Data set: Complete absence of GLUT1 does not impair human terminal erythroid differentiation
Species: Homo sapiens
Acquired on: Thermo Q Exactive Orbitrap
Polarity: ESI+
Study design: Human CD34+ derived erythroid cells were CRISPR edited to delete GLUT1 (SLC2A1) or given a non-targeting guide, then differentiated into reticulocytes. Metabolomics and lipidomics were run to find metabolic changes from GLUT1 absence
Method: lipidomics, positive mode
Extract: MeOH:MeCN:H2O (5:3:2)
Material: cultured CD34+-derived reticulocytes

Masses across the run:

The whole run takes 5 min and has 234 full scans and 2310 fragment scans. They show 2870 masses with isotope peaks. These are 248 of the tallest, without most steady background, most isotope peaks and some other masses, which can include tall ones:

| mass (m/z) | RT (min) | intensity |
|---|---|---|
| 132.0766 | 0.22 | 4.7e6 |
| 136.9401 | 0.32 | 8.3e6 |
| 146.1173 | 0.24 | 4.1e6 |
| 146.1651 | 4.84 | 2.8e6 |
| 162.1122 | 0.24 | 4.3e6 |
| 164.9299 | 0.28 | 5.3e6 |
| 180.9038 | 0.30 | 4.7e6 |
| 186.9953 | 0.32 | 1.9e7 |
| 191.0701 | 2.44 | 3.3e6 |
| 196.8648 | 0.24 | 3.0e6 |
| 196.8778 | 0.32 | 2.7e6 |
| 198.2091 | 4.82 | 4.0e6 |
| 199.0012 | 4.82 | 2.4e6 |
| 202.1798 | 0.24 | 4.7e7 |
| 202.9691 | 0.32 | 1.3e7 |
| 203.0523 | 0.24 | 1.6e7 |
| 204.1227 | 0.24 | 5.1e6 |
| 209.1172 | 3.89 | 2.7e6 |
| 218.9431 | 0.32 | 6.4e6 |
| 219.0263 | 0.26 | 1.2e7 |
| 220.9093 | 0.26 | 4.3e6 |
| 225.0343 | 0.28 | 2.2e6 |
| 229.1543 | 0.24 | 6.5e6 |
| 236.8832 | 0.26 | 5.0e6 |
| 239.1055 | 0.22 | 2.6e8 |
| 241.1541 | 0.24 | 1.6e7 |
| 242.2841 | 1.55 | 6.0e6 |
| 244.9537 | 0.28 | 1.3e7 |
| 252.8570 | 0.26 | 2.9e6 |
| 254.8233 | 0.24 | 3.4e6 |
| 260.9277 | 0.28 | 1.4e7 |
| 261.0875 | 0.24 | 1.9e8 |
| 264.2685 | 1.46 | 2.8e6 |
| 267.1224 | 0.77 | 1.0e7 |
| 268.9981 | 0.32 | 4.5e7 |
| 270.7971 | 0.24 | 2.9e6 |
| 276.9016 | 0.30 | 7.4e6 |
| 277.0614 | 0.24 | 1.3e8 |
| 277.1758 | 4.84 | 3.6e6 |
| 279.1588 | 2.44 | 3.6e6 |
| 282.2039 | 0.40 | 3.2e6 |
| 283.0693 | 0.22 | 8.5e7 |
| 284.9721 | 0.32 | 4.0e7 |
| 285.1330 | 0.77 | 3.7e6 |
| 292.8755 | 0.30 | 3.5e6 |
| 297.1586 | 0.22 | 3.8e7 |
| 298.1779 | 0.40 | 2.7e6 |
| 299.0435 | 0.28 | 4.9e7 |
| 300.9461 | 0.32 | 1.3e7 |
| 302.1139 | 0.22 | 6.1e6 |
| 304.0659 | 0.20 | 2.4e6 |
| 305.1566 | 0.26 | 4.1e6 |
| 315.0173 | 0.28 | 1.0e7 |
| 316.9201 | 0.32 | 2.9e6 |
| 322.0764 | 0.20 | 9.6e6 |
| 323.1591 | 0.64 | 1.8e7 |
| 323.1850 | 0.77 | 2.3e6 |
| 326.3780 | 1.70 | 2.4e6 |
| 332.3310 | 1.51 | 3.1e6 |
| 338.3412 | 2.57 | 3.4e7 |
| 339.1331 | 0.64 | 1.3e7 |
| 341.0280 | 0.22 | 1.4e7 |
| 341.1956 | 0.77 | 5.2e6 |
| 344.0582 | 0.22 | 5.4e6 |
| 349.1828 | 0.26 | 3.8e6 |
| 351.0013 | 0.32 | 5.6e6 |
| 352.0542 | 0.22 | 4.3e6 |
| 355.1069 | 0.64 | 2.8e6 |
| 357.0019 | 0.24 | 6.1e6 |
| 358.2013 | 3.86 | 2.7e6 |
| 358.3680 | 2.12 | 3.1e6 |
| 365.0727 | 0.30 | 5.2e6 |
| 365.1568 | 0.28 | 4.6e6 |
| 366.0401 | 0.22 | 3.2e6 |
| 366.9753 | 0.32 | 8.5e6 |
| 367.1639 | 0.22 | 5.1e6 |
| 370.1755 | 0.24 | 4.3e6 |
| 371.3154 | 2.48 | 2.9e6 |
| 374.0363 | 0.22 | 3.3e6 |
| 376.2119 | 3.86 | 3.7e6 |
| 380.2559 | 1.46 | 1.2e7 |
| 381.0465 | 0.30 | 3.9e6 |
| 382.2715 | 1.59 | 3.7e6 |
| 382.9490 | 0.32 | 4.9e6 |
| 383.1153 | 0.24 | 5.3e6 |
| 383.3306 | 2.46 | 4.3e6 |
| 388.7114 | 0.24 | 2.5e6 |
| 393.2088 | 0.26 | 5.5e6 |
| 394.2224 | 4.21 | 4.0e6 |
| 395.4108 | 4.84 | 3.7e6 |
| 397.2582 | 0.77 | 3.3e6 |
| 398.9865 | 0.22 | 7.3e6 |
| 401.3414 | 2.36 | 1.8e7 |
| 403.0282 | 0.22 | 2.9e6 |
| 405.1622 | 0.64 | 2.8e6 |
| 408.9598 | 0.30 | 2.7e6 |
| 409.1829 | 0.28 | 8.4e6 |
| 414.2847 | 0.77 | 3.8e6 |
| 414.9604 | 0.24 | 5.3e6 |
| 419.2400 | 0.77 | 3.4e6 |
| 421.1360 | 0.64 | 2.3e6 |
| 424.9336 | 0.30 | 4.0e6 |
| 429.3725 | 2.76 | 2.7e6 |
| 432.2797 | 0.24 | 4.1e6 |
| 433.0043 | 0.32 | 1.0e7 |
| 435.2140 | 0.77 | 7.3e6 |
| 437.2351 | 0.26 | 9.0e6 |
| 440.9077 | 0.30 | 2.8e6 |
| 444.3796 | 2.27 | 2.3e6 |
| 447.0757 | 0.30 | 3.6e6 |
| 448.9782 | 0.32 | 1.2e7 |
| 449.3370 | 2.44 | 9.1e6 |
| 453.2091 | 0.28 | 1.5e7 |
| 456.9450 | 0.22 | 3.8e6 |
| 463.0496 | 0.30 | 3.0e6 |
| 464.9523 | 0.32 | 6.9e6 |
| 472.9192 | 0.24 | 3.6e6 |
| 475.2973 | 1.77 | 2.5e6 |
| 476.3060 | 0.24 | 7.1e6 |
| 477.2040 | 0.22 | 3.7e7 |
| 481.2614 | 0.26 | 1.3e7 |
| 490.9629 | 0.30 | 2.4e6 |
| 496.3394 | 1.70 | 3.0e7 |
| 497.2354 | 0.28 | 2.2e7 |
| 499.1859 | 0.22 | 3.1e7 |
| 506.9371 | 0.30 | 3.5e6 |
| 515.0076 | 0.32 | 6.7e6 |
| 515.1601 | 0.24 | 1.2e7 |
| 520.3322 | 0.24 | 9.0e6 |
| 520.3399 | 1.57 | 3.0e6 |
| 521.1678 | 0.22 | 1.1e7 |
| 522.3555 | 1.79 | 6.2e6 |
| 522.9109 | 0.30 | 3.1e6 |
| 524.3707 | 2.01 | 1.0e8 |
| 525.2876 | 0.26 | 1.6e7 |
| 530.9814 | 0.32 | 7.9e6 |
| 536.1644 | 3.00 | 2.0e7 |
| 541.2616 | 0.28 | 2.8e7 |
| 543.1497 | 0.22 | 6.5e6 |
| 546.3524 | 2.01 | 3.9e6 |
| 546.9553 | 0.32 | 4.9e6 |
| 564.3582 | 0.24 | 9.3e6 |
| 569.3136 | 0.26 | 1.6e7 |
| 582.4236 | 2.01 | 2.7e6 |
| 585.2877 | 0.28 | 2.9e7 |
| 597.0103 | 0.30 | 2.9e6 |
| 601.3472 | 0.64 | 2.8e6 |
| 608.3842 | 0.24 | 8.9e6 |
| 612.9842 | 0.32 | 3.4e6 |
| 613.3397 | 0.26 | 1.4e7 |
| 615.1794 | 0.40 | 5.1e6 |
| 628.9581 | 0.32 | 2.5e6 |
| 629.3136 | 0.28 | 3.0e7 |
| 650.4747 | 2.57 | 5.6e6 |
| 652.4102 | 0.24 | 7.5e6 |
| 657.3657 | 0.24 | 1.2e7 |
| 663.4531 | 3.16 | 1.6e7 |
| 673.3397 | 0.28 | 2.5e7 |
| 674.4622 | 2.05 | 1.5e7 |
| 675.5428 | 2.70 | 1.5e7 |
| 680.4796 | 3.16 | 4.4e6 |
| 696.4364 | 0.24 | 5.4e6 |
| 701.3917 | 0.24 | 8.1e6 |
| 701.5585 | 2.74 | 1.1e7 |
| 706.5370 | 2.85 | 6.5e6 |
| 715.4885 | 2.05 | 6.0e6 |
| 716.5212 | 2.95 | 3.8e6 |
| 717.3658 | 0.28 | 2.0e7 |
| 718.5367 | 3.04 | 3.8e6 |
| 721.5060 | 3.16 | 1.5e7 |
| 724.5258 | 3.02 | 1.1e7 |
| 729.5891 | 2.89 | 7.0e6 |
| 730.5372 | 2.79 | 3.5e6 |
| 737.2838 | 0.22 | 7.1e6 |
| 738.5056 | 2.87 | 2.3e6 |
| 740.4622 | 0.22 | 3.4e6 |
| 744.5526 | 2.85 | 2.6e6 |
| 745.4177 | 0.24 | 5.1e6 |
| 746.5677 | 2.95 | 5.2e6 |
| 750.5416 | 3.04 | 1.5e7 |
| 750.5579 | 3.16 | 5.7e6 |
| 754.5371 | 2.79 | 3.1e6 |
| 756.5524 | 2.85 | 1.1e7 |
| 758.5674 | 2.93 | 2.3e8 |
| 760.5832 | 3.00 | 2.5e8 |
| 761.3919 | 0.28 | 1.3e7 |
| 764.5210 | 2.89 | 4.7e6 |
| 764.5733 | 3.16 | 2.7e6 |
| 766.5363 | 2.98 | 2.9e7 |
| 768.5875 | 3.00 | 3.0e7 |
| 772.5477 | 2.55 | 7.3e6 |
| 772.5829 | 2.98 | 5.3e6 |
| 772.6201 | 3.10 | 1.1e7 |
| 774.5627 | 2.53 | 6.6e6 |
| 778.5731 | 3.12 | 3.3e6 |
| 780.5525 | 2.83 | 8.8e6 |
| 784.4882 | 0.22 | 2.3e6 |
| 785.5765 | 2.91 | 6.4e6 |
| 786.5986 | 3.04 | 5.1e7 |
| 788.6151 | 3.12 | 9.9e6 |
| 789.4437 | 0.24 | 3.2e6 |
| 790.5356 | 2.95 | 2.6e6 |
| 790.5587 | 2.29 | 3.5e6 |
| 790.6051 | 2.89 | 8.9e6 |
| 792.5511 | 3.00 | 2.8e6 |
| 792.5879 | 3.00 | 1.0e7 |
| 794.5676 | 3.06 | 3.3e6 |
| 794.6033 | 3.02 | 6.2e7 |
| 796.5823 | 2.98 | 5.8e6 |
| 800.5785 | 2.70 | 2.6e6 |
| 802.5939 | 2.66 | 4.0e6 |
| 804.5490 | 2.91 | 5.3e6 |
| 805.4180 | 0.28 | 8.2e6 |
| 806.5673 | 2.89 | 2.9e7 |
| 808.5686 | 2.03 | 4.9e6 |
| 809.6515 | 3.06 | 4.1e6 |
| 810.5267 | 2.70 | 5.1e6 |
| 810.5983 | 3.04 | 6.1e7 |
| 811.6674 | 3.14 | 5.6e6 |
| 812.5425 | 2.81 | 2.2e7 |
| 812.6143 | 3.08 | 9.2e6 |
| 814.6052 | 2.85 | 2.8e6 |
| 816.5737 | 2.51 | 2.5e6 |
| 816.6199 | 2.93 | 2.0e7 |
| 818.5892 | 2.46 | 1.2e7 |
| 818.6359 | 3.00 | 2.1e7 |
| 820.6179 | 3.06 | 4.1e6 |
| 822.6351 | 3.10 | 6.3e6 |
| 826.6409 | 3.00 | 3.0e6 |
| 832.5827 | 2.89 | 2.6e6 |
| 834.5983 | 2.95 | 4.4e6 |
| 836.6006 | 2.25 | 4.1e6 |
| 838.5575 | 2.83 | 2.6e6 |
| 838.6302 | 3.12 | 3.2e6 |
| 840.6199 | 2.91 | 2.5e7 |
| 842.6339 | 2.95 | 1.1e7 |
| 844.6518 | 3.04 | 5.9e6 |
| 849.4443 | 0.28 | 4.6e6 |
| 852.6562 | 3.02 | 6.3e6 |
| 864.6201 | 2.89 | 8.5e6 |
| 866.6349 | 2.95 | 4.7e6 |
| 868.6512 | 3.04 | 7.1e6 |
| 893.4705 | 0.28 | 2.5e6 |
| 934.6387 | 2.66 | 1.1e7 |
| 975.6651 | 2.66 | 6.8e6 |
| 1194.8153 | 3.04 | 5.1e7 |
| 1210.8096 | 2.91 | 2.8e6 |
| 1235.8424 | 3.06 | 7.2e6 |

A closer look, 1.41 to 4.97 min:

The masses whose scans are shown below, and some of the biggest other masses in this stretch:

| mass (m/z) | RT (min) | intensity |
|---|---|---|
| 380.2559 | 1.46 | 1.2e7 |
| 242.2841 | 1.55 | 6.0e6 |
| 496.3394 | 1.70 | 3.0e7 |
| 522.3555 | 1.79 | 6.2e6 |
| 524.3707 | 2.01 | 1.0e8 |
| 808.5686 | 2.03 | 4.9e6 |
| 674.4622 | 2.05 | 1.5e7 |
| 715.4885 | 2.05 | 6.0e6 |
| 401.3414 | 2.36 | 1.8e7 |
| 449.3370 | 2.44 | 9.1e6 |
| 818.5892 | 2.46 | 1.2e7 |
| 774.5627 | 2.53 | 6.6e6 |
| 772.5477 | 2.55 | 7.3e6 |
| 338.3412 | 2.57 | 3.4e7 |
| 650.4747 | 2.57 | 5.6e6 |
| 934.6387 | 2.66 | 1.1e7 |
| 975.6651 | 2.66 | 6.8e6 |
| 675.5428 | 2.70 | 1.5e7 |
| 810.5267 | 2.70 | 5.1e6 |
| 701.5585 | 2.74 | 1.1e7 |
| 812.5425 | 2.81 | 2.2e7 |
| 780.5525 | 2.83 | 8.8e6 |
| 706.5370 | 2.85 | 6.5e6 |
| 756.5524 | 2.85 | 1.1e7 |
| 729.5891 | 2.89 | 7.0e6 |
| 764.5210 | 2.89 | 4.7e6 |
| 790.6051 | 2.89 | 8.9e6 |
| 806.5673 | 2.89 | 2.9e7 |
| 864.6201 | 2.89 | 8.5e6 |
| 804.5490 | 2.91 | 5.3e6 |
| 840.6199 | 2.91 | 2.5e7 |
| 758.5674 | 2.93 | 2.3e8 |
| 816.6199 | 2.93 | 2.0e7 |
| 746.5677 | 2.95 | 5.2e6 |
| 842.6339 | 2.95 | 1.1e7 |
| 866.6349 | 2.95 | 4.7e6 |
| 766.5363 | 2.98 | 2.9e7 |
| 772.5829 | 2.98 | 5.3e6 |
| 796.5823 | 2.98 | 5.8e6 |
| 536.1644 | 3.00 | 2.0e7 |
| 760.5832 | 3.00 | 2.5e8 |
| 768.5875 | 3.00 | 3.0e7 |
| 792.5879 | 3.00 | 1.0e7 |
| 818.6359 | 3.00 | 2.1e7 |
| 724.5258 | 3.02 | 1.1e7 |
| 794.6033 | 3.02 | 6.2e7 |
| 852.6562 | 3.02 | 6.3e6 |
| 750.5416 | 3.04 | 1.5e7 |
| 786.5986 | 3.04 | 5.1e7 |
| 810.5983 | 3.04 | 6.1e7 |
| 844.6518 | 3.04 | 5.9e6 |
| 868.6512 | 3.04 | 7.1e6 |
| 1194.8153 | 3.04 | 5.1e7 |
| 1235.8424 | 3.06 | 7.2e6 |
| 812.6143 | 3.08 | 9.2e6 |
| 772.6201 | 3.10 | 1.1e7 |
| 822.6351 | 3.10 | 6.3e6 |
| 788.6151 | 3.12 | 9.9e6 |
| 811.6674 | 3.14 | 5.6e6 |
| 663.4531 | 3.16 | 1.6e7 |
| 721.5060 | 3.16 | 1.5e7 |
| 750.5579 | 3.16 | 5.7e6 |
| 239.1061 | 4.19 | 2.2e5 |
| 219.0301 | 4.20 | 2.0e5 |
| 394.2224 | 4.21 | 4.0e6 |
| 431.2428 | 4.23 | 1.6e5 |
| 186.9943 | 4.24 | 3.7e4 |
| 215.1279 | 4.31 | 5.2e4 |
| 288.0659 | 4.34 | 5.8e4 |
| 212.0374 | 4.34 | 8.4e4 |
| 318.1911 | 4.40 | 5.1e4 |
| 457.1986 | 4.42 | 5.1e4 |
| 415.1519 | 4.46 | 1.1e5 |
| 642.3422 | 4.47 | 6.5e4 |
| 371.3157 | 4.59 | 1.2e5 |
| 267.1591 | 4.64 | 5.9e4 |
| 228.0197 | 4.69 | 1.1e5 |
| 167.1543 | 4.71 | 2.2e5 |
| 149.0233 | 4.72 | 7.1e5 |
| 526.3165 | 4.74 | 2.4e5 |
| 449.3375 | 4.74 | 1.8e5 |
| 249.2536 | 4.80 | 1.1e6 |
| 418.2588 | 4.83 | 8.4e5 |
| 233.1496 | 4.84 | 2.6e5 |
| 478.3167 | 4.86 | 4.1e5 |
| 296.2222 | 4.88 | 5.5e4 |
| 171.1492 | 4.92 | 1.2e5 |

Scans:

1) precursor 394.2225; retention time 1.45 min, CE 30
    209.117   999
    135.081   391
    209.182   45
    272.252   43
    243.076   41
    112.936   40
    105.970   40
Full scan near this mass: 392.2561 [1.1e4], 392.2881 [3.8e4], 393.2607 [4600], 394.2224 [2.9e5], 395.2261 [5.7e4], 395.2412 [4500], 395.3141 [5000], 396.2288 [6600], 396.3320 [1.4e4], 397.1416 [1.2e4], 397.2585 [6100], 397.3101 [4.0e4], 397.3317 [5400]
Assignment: Likely Bisphenol A bis(2,3-dihydroxypropyl) ether, CC(C)(c1ccc(OCC(O)CO)cc1)c1ccc(OCC(O)CO)cc1 (C21H28O6, [M+NH4]+).
Structure candidates for C21H28O6 [M+NH4]+, most likely first:
- Bisphenol A bis(2,3-dihydroxypropyl) ether, CC(C)(c1ccc(OCC(O)CO)cc1)c1ccc(OCC(O)CO)cc1 0.84
- not listed 0.16
Annotated peaks:
- 209.117 = C12H17O3+ (loss of C9H15NO3)
- 135.081 = C9H11O+

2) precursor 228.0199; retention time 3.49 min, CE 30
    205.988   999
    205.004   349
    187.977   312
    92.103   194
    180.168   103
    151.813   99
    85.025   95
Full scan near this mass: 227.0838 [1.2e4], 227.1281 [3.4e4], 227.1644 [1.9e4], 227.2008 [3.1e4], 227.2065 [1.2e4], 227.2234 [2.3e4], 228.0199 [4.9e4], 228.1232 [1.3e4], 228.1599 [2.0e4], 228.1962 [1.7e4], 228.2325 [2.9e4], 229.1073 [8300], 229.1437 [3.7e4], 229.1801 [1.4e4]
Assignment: Likely inorganic or metal-containing ion. The spectrum may be mixed.

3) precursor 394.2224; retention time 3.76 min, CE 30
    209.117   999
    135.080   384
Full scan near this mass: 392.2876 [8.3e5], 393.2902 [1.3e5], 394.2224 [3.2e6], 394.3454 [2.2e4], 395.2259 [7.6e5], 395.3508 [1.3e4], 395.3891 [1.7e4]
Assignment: C21H28O6, seen as [M+NH4]+; assigned to Bisphenol A bis(2,3-dihydroxypropyl) ether, CC(C)(c1ccc(OCC(O)CO)cc1)c1ccc(OCC(O)CO)cc1. Likely class: Benzene and substituted derivatives.
Structure candidates for C21H28O6 [M+NH4]+, most likely first:
- Bisphenol A bis(2,3-dihydroxypropyl) ether, CC(C)(c1ccc(OCC(O)CO)cc1)c1ccc(OCC(O)CO)cc1 0.93
- not listed 0.07
Annotated peaks:
- 209.117 = C12H17O3+ (loss of C9H15NO3)
- 135.080 = C9H11O+

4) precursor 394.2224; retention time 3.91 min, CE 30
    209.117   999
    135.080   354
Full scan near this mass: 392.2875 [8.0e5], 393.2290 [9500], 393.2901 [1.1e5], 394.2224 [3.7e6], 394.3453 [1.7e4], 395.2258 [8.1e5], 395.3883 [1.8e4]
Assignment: C21H28O6, seen as [M+NH4]+; assigned to Bisphenol A bis(2,3-dihydroxypropyl) ether, CC(C)(c1ccc(OCC(O)CO)cc1)c1ccc(OCC(O)CO)cc1. Likely class: Benzene and substituted derivatives.
Structure candidates for C21H28O6 [M+NH4]+, most likely first:
- Bisphenol A bis(2,3-dihydroxypropyl) ether, CC(C)(c1ccc(OCC(O)CO)cc1)c1ccc(OCC(O)CO)cc1 0.93
- not listed 0.07
Annotated peaks:
- 209.117 = C12H17O3+ (loss of C9H15NO3)
- 135.080 = C9H11O+

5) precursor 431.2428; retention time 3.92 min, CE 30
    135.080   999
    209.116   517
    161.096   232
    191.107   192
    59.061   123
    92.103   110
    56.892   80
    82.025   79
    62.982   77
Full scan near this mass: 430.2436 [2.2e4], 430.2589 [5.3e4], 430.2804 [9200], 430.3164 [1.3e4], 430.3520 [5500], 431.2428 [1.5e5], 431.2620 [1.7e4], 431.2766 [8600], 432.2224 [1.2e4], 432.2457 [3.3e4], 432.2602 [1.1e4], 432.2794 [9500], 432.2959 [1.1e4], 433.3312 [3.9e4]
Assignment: Composition C25H35O6+; not identified further. Another ion of the same compound would help confirm this.
Annotated peaks:
- 191.107 = C12H15O2+
- 161.096 = C11H13O+
- 135.080 = C9H11O+

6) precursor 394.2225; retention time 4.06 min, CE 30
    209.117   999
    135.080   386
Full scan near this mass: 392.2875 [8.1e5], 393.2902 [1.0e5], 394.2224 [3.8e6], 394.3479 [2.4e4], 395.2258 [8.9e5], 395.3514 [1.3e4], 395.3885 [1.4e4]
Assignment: C21H28O6, seen as [M+NH4]+; assigned to Bisphenol A bis(2,3-dihydroxypropyl) ether, CC(C)(c1ccc(OCC(O)CO)cc1)c1ccc(OCC(O)CO)cc1.
Structure candidates for C21H28O6 [M+NH4]+, most likely first:
- Bisphenol A bis(2,3-dihydroxypropyl) ether, CC(C)(c1ccc(OCC(O)CO)cc1)c1ccc(OCC(O)CO)cc1 0.93
- not listed 0.07
Annotated peaks:
- 209.117 = C12H17O3+ (loss of C9H15NO3)
- 135.080 = C9H11O+

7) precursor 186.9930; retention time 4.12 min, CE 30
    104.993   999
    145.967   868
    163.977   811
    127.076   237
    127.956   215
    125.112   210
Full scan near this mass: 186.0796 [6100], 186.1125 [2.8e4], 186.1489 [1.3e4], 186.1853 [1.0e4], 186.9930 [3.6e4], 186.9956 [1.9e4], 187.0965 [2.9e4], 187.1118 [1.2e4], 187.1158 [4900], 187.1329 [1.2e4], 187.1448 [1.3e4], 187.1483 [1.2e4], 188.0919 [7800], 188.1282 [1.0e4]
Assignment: Likely inorganic or metal-containing ion. A better scan would help confirm this. The spectrum may be mixed.

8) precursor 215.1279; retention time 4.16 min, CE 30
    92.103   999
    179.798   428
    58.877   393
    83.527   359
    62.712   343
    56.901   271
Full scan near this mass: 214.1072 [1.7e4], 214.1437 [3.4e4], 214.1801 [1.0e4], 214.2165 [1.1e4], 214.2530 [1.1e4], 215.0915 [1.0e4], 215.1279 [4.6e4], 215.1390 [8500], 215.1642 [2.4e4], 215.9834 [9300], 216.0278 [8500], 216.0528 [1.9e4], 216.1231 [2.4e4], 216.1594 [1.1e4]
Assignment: Ion formula probably C11H19O4+. A better scan would help confirm this. Much of the strong signal is not assigned to this ion. The spectrum may be mixed.

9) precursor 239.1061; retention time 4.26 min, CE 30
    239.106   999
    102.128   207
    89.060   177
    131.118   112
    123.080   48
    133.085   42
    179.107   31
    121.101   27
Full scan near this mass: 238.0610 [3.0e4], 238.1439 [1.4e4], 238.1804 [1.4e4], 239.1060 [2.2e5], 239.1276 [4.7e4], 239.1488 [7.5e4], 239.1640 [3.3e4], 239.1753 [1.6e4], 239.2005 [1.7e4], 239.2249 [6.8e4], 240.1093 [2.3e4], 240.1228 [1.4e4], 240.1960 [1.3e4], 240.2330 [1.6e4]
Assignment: Ion formula probably C8H19N2O4S+. The call may need more than this one scan. The spectrum may be mixed.
Structure candidates for C8H18N2O4S [M+H]+, most likely first:
- 4-(2-Hydroxyethyl)-1-piperazineethanesulfonic acid, O=S(=O)(O)CCN1CCN(CCO)CC1 0.35
- not listed 0.65
Annotated peaks:
- 239.106 = C8H19N2O4S+ precursor
- 131.118 = C6H15N2O+ (loss of C2H4O3S)
- 123.080 = C8H11O+
- 102.128 = C6H16N+ (loss of C2H3NO4S)
- 89.060 = C4H9O2+ (loss of C4H10N2O2S)

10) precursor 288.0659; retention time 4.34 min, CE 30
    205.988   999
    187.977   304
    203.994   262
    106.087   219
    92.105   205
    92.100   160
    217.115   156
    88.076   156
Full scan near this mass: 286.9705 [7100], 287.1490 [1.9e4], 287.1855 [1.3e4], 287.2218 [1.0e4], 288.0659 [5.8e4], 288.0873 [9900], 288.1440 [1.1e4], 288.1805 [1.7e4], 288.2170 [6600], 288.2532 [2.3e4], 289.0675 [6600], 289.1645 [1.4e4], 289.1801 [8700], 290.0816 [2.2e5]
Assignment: No confident formula. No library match. The spectrum may be mixed.

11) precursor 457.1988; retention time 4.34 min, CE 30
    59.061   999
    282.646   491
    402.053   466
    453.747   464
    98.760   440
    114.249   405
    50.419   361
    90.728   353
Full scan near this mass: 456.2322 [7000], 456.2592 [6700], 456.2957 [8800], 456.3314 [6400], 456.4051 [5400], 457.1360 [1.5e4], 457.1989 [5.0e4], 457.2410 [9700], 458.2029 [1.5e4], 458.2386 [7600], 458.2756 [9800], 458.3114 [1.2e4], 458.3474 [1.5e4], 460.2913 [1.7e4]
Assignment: Composition C24H34KO6+; not identified further. Another ion of the same compound would help confirm this. Much of the strong signal is not assigned to this ion.

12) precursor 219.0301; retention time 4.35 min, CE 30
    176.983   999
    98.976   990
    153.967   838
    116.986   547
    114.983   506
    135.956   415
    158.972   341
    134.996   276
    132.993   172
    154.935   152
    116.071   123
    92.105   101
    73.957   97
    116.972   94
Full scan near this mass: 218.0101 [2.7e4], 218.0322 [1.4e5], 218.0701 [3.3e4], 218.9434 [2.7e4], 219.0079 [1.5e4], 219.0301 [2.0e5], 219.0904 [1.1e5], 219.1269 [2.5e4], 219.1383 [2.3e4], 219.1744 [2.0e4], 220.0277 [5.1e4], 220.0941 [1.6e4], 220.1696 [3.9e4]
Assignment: Likely inorganic or metal-containing ion. The spectrum may be mixed.

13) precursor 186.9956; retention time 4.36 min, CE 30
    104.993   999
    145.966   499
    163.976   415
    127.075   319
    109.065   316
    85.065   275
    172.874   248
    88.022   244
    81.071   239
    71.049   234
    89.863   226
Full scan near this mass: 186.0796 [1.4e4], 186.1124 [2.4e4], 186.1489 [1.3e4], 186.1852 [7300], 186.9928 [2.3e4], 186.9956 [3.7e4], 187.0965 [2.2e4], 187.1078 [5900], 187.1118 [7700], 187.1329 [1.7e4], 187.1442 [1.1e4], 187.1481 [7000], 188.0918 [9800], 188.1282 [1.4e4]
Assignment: No confident formula. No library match. The spectrum may be mixed.

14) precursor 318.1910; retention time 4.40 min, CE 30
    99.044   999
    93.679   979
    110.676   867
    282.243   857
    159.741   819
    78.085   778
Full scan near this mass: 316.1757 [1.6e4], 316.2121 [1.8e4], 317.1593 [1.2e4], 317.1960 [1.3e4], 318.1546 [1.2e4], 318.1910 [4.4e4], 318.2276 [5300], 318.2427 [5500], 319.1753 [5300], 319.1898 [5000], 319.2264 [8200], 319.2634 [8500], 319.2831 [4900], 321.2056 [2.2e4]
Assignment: Ion formula probably C15H28NO6+. Much of the strong signal is not assigned to this ion.

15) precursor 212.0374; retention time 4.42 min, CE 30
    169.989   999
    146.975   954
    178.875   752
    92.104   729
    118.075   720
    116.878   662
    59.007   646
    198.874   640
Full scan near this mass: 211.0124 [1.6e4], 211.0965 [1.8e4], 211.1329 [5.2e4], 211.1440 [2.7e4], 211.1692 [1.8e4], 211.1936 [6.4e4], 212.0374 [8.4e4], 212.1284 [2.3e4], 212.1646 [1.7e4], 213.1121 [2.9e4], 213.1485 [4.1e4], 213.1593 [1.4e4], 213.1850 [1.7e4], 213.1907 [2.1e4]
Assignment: Reads as iron adduct ion (FeC8H14NO2+). A better scan would help confirm this.

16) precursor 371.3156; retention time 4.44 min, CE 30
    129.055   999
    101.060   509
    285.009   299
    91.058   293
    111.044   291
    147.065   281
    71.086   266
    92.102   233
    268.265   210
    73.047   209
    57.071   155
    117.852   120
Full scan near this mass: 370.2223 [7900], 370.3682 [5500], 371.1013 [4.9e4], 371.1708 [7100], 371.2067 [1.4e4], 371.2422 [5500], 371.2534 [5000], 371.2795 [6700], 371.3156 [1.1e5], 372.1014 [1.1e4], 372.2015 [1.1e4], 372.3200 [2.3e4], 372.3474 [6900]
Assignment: Composition C22H43O4+; not identified further. A better scan would help confirm this.
Annotated peaks:
- 147.065 = C6H11O4+
- 129.055 = C6H9O3+
- 111.044 = C6H7O2+
- 101.060 = C5H9O2+
- 71.086 = C5H11+
- 57.071 = C4H9+

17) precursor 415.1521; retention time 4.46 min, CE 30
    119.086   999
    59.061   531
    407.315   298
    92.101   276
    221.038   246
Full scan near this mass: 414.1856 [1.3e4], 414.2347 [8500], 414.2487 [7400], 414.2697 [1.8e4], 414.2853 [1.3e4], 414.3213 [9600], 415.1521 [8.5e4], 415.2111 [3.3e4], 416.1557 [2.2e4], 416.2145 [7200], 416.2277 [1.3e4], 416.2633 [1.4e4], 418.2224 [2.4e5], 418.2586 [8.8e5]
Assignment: Likely Bisphenol A bis(2,3-dihydroxypropyl) ether, CC(C)(c1ccc(OCC(O)CO)cc1)c1ccc(OCC(O)CO)cc1 (C21H28O6, [M+K]+). Another ion of the same compound would help confirm this.
Annotated peaks:
- 221.038 = C13H10KO+ (loss of C8H18O5)
- 119.086 = C9H11+

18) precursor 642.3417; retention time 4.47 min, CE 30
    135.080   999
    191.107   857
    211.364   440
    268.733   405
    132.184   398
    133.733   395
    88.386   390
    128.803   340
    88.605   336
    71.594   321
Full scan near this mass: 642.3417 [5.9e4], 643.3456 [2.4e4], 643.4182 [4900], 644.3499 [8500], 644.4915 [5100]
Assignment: C39H48NO7+; most likely C39H44O7 as [M+NH4]+. No structure assigned. Much of the strong signal is not assigned to this ion.

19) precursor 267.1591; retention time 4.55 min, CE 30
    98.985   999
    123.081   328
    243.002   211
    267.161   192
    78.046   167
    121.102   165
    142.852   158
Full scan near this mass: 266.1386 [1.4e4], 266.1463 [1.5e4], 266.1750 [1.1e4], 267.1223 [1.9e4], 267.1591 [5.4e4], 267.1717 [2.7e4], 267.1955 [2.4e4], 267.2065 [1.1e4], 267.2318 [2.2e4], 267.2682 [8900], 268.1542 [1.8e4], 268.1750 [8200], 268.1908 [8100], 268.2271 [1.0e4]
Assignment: Ion formula probably C15H23O4+. A better scan would help confirm this. Much of the strong signal is not assigned to this ion. The spectrum may be mixed.

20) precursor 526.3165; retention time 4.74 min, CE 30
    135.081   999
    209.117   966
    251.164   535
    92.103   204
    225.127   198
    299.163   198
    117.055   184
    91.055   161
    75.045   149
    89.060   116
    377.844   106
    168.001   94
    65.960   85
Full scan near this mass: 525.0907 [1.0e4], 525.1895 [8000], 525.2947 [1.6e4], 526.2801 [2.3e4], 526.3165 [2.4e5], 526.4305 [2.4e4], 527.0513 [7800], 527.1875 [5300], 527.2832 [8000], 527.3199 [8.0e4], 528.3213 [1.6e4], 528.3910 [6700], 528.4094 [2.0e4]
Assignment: Composition C31H44NO6+; not identified further. A better scan would help confirm this.

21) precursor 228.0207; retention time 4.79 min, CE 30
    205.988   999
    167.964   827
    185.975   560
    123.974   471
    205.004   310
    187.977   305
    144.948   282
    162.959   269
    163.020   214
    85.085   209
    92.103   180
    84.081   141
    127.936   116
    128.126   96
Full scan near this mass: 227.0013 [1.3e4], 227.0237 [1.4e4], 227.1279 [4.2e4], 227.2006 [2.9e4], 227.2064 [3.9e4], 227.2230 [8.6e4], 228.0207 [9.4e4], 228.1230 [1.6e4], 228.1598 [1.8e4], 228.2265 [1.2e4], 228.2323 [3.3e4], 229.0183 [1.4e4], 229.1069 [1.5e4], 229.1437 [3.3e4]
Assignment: Likely inorganic or metal-containing ion. The spectrum may be mixed.

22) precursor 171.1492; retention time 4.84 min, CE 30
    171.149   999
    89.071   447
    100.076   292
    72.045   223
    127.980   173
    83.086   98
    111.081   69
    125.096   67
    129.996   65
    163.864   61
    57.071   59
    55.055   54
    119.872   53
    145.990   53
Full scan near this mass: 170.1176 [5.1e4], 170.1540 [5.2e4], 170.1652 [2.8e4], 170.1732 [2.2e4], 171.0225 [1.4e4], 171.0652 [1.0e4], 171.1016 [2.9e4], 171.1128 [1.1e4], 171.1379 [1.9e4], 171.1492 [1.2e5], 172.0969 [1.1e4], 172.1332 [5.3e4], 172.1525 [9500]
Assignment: C9H19N2O+; most likely C9H18N2O as [M+H]+. No structure assigned.
Annotated peaks:
- 171.149 = C9H19N2O+ precursor
- 125.096 = C8H13O+ (loss of CH6N2)
- 111.081 = C7H11O+ (loss of C2H8N2)
- 100.076 = C5H10NO+ (loss of C4H9N)
- 89.071 = C3H9N2O+ (loss of C6H10)
- 83.086 = C6H11+ (loss of C3H8N2O)
- 72.045 = C3H6NO+ (loss of C6H13N)
- 57.071 = C4H9+ (loss of C5H10N2O)
- 55.055 = C4H7+ (loss of C5H12N2O)

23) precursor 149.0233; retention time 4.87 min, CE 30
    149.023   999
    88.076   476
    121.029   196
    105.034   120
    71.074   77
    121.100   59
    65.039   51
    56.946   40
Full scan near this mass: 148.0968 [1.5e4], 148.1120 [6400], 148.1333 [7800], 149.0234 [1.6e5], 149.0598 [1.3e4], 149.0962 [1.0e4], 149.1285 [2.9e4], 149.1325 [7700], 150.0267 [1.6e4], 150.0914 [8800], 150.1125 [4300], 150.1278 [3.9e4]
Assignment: Composition C8H5O3+; not identified further. A better scan would help confirm this.

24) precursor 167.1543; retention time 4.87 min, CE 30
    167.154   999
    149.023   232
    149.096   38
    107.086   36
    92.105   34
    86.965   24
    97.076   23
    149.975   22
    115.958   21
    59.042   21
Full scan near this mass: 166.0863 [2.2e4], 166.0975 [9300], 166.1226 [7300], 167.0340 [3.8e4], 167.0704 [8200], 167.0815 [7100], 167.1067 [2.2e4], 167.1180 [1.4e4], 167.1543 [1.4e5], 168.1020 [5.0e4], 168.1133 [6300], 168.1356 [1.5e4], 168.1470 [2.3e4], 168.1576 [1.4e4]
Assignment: Composition C10H19N2+; not identified further. Another ion of the same compound would help confirm this.

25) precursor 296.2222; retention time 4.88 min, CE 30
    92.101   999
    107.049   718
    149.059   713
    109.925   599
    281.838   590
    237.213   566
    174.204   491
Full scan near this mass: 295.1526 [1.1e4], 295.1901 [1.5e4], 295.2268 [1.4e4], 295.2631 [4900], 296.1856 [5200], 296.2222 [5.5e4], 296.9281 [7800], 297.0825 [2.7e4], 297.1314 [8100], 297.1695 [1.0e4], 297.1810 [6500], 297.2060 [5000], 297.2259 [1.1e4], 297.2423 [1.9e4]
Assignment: Ion formula probably C17H30NO3+. Much of the strong signal is not assigned to this ion.

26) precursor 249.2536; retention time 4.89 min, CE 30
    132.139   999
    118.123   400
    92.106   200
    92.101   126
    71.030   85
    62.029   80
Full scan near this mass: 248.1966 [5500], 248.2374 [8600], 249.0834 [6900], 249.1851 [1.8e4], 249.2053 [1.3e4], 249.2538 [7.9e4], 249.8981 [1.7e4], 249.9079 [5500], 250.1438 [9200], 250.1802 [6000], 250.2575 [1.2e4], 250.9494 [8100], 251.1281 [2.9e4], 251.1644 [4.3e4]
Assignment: No confident formula. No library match.

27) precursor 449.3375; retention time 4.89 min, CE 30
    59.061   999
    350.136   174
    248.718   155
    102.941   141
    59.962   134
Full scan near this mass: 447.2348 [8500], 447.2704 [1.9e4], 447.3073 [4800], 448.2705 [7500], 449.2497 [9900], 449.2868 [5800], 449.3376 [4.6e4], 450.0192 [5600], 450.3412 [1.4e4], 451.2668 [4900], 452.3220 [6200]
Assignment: Ion formula probably C26H45N2O4+.
Annotated peaks:
- 59.061 = C2H7N2+

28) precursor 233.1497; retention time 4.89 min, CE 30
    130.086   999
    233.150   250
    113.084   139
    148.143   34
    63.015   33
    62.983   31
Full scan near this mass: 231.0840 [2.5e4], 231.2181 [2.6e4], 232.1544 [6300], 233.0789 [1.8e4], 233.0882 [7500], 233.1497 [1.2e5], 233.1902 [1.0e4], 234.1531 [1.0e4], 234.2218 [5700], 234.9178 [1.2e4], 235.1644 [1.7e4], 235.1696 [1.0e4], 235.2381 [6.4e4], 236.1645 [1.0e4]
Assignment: Ion formula probably C10H21N2O4+. Likely class: Carboxylic acids and derivatives.
Annotated peaks:
- 233.150 = C10H21N2O4+ precursor
- 130.086 = C6H12NO2+ (loss of C4H9NO2)

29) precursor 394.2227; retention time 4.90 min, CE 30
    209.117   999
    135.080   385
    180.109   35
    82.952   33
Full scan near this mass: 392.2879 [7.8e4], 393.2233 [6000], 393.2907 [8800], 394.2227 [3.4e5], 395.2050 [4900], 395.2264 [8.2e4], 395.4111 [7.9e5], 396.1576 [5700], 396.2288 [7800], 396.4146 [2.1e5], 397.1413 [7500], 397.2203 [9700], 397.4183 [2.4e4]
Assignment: Likely Bisphenol A bis(2,3-dihydroxypropyl) ether, CC(C)(c1ccc(OCC(O)CO)cc1)c1ccc(OCC(O)CO)cc1 (C21H28O6, [M+NH4]+).
Structure candidates for C21H28O6 [M+NH4]+, most likely first:
- Bisphenol A bis(2,3-dihydroxypropyl) ether, CC(C)(c1ccc(OCC(O)CO)cc1)c1ccc(OCC(O)CO)cc1 0.84
- not listed 0.16
Annotated peaks:
- 209.117 = C12H17O3+ (loss of C9H15NO3)
- 135.080 = C9H11O+

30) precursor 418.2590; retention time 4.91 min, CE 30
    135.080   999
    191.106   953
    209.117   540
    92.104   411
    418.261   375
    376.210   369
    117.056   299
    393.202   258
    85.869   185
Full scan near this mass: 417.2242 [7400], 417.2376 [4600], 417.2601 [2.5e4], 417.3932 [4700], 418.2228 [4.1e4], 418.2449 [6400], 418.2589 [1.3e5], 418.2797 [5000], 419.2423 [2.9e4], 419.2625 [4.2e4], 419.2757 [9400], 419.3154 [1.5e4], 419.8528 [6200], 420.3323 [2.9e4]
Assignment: Composition C24H36NO5+; not identified further. A better scan would help confirm this.

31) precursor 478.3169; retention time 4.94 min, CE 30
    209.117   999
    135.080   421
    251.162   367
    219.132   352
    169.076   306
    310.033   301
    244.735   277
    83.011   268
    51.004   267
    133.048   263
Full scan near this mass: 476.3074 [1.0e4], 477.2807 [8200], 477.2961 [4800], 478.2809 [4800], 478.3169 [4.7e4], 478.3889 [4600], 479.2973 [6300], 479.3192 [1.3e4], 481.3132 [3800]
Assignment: Composition C27H44NO6+; not identified further. A better scan would help confirm this.

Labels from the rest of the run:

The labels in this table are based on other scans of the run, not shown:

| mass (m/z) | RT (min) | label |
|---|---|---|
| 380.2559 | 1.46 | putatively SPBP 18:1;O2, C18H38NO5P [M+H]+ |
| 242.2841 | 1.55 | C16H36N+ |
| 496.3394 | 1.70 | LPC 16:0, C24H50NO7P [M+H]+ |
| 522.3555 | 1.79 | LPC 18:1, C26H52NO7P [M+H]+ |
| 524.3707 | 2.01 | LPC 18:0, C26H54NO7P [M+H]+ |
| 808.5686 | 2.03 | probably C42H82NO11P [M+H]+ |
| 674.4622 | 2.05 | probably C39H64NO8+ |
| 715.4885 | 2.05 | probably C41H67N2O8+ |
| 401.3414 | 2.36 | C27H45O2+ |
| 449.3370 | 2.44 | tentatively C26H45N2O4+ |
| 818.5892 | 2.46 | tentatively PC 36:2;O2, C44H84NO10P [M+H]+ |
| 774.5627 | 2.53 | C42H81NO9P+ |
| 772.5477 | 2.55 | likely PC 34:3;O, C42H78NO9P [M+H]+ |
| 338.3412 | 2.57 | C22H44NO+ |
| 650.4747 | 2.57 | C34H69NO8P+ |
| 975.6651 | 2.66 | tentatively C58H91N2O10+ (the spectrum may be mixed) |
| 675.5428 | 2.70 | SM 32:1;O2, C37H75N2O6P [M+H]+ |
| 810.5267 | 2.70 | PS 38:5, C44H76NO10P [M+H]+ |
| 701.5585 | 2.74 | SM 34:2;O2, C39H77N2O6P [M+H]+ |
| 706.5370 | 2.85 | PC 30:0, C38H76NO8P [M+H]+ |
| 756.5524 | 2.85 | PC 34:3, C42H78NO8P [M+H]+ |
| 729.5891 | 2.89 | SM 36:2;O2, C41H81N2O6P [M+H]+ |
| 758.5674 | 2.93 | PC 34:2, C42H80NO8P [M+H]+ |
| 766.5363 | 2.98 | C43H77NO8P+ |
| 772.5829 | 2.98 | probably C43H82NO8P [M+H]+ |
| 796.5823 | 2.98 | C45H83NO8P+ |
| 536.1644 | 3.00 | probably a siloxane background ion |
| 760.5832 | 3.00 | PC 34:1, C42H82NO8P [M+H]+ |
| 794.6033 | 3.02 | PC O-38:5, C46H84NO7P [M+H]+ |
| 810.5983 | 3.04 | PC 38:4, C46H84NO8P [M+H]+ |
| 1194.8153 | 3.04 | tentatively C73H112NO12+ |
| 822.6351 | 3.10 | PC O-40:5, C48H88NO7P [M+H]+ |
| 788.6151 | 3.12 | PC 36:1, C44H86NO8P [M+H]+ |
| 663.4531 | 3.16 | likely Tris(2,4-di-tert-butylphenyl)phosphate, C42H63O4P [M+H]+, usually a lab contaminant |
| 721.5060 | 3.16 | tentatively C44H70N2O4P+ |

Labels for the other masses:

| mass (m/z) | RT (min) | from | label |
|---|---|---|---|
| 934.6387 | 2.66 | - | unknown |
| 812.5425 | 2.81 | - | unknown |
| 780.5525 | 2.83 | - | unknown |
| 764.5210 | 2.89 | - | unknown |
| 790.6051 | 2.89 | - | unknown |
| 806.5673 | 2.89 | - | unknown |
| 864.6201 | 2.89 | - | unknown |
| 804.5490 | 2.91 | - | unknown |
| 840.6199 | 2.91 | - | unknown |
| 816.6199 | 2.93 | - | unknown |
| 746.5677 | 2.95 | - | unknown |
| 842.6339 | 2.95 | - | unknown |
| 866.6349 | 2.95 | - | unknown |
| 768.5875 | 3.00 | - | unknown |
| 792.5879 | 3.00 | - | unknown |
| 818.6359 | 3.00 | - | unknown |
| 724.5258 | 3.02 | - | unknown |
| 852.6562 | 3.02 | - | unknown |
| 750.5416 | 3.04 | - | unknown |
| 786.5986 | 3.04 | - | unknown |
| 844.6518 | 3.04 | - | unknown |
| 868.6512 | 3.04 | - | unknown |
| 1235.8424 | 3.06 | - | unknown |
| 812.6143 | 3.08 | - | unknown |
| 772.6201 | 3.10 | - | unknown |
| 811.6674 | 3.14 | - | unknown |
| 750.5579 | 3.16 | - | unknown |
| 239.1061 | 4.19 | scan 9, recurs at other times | tentatively C8H19N2O4S+ (the spectrum may be mixed) (perhaps background, or a peak's tail) |
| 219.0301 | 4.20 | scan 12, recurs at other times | probably an inorganic or metal-containing ion (perhaps background, or a peak's tail) |
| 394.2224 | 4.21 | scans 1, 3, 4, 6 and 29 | likely Bisphenol A bis(2,3-dihydroxypropyl) ether, C21H28O6 [M+NH4]+, usually a lab contaminant |
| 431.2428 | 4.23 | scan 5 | probably C25H35O6+ |
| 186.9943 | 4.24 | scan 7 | probably an inorganic or metal-containing ion |
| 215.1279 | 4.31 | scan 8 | tentatively C11H19O4+ (the spectrum may be mixed) |
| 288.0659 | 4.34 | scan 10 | unknown |
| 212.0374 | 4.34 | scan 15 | probably an iron adduct ion |
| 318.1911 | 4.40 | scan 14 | tentatively C15H28NO6+ (the spectrum may be mixed) |
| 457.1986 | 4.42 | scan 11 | probably C24H34KO6+ (the spectrum may be mixed) |
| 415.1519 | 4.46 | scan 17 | likely Bisphenol A bis(2,3-dihydroxypropyl) ether, C21H28O6 [M+K]+, usually a lab contaminant |
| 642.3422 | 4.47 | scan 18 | probably C39H44O7 [M+NH4]+ (the spectrum may be mixed) |
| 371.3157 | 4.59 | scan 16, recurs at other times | probably C22H43O4+ (perhaps background, or a peak's tail) |
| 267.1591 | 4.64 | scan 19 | tentatively C15H23O4+ (the spectrum may be mixed) |
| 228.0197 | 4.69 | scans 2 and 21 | probably an inorganic or metal-containing ion |
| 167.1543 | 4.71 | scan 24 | probably C10H19N2+ |
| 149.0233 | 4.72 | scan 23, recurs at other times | probably C8H5O3+ (perhaps background, or a peak's tail) |
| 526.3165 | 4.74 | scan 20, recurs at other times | probably C31H44NO6+ (perhaps background, or a peak's tail) |
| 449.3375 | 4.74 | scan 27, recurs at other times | tentatively C26H45N2O4+ (perhaps background, or a peak's tail) |
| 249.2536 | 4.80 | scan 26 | unknown |
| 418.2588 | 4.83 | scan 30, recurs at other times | probably C24H36NO5+ (perhaps background, or a peak's tail) |
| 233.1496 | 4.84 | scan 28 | tentatively C10H21N2O4+ |
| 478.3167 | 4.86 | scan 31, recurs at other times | probably C27H44NO6+ (perhaps background, or a peak's tail) |
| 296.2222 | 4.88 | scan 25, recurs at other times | tentatively C17H30NO3+ (the spectrum may be mixed) (perhaps background, or a peak's tail) |
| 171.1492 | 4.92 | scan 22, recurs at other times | probably C9H18N2O [M+H]+ (perhaps background, or a peak's tail) |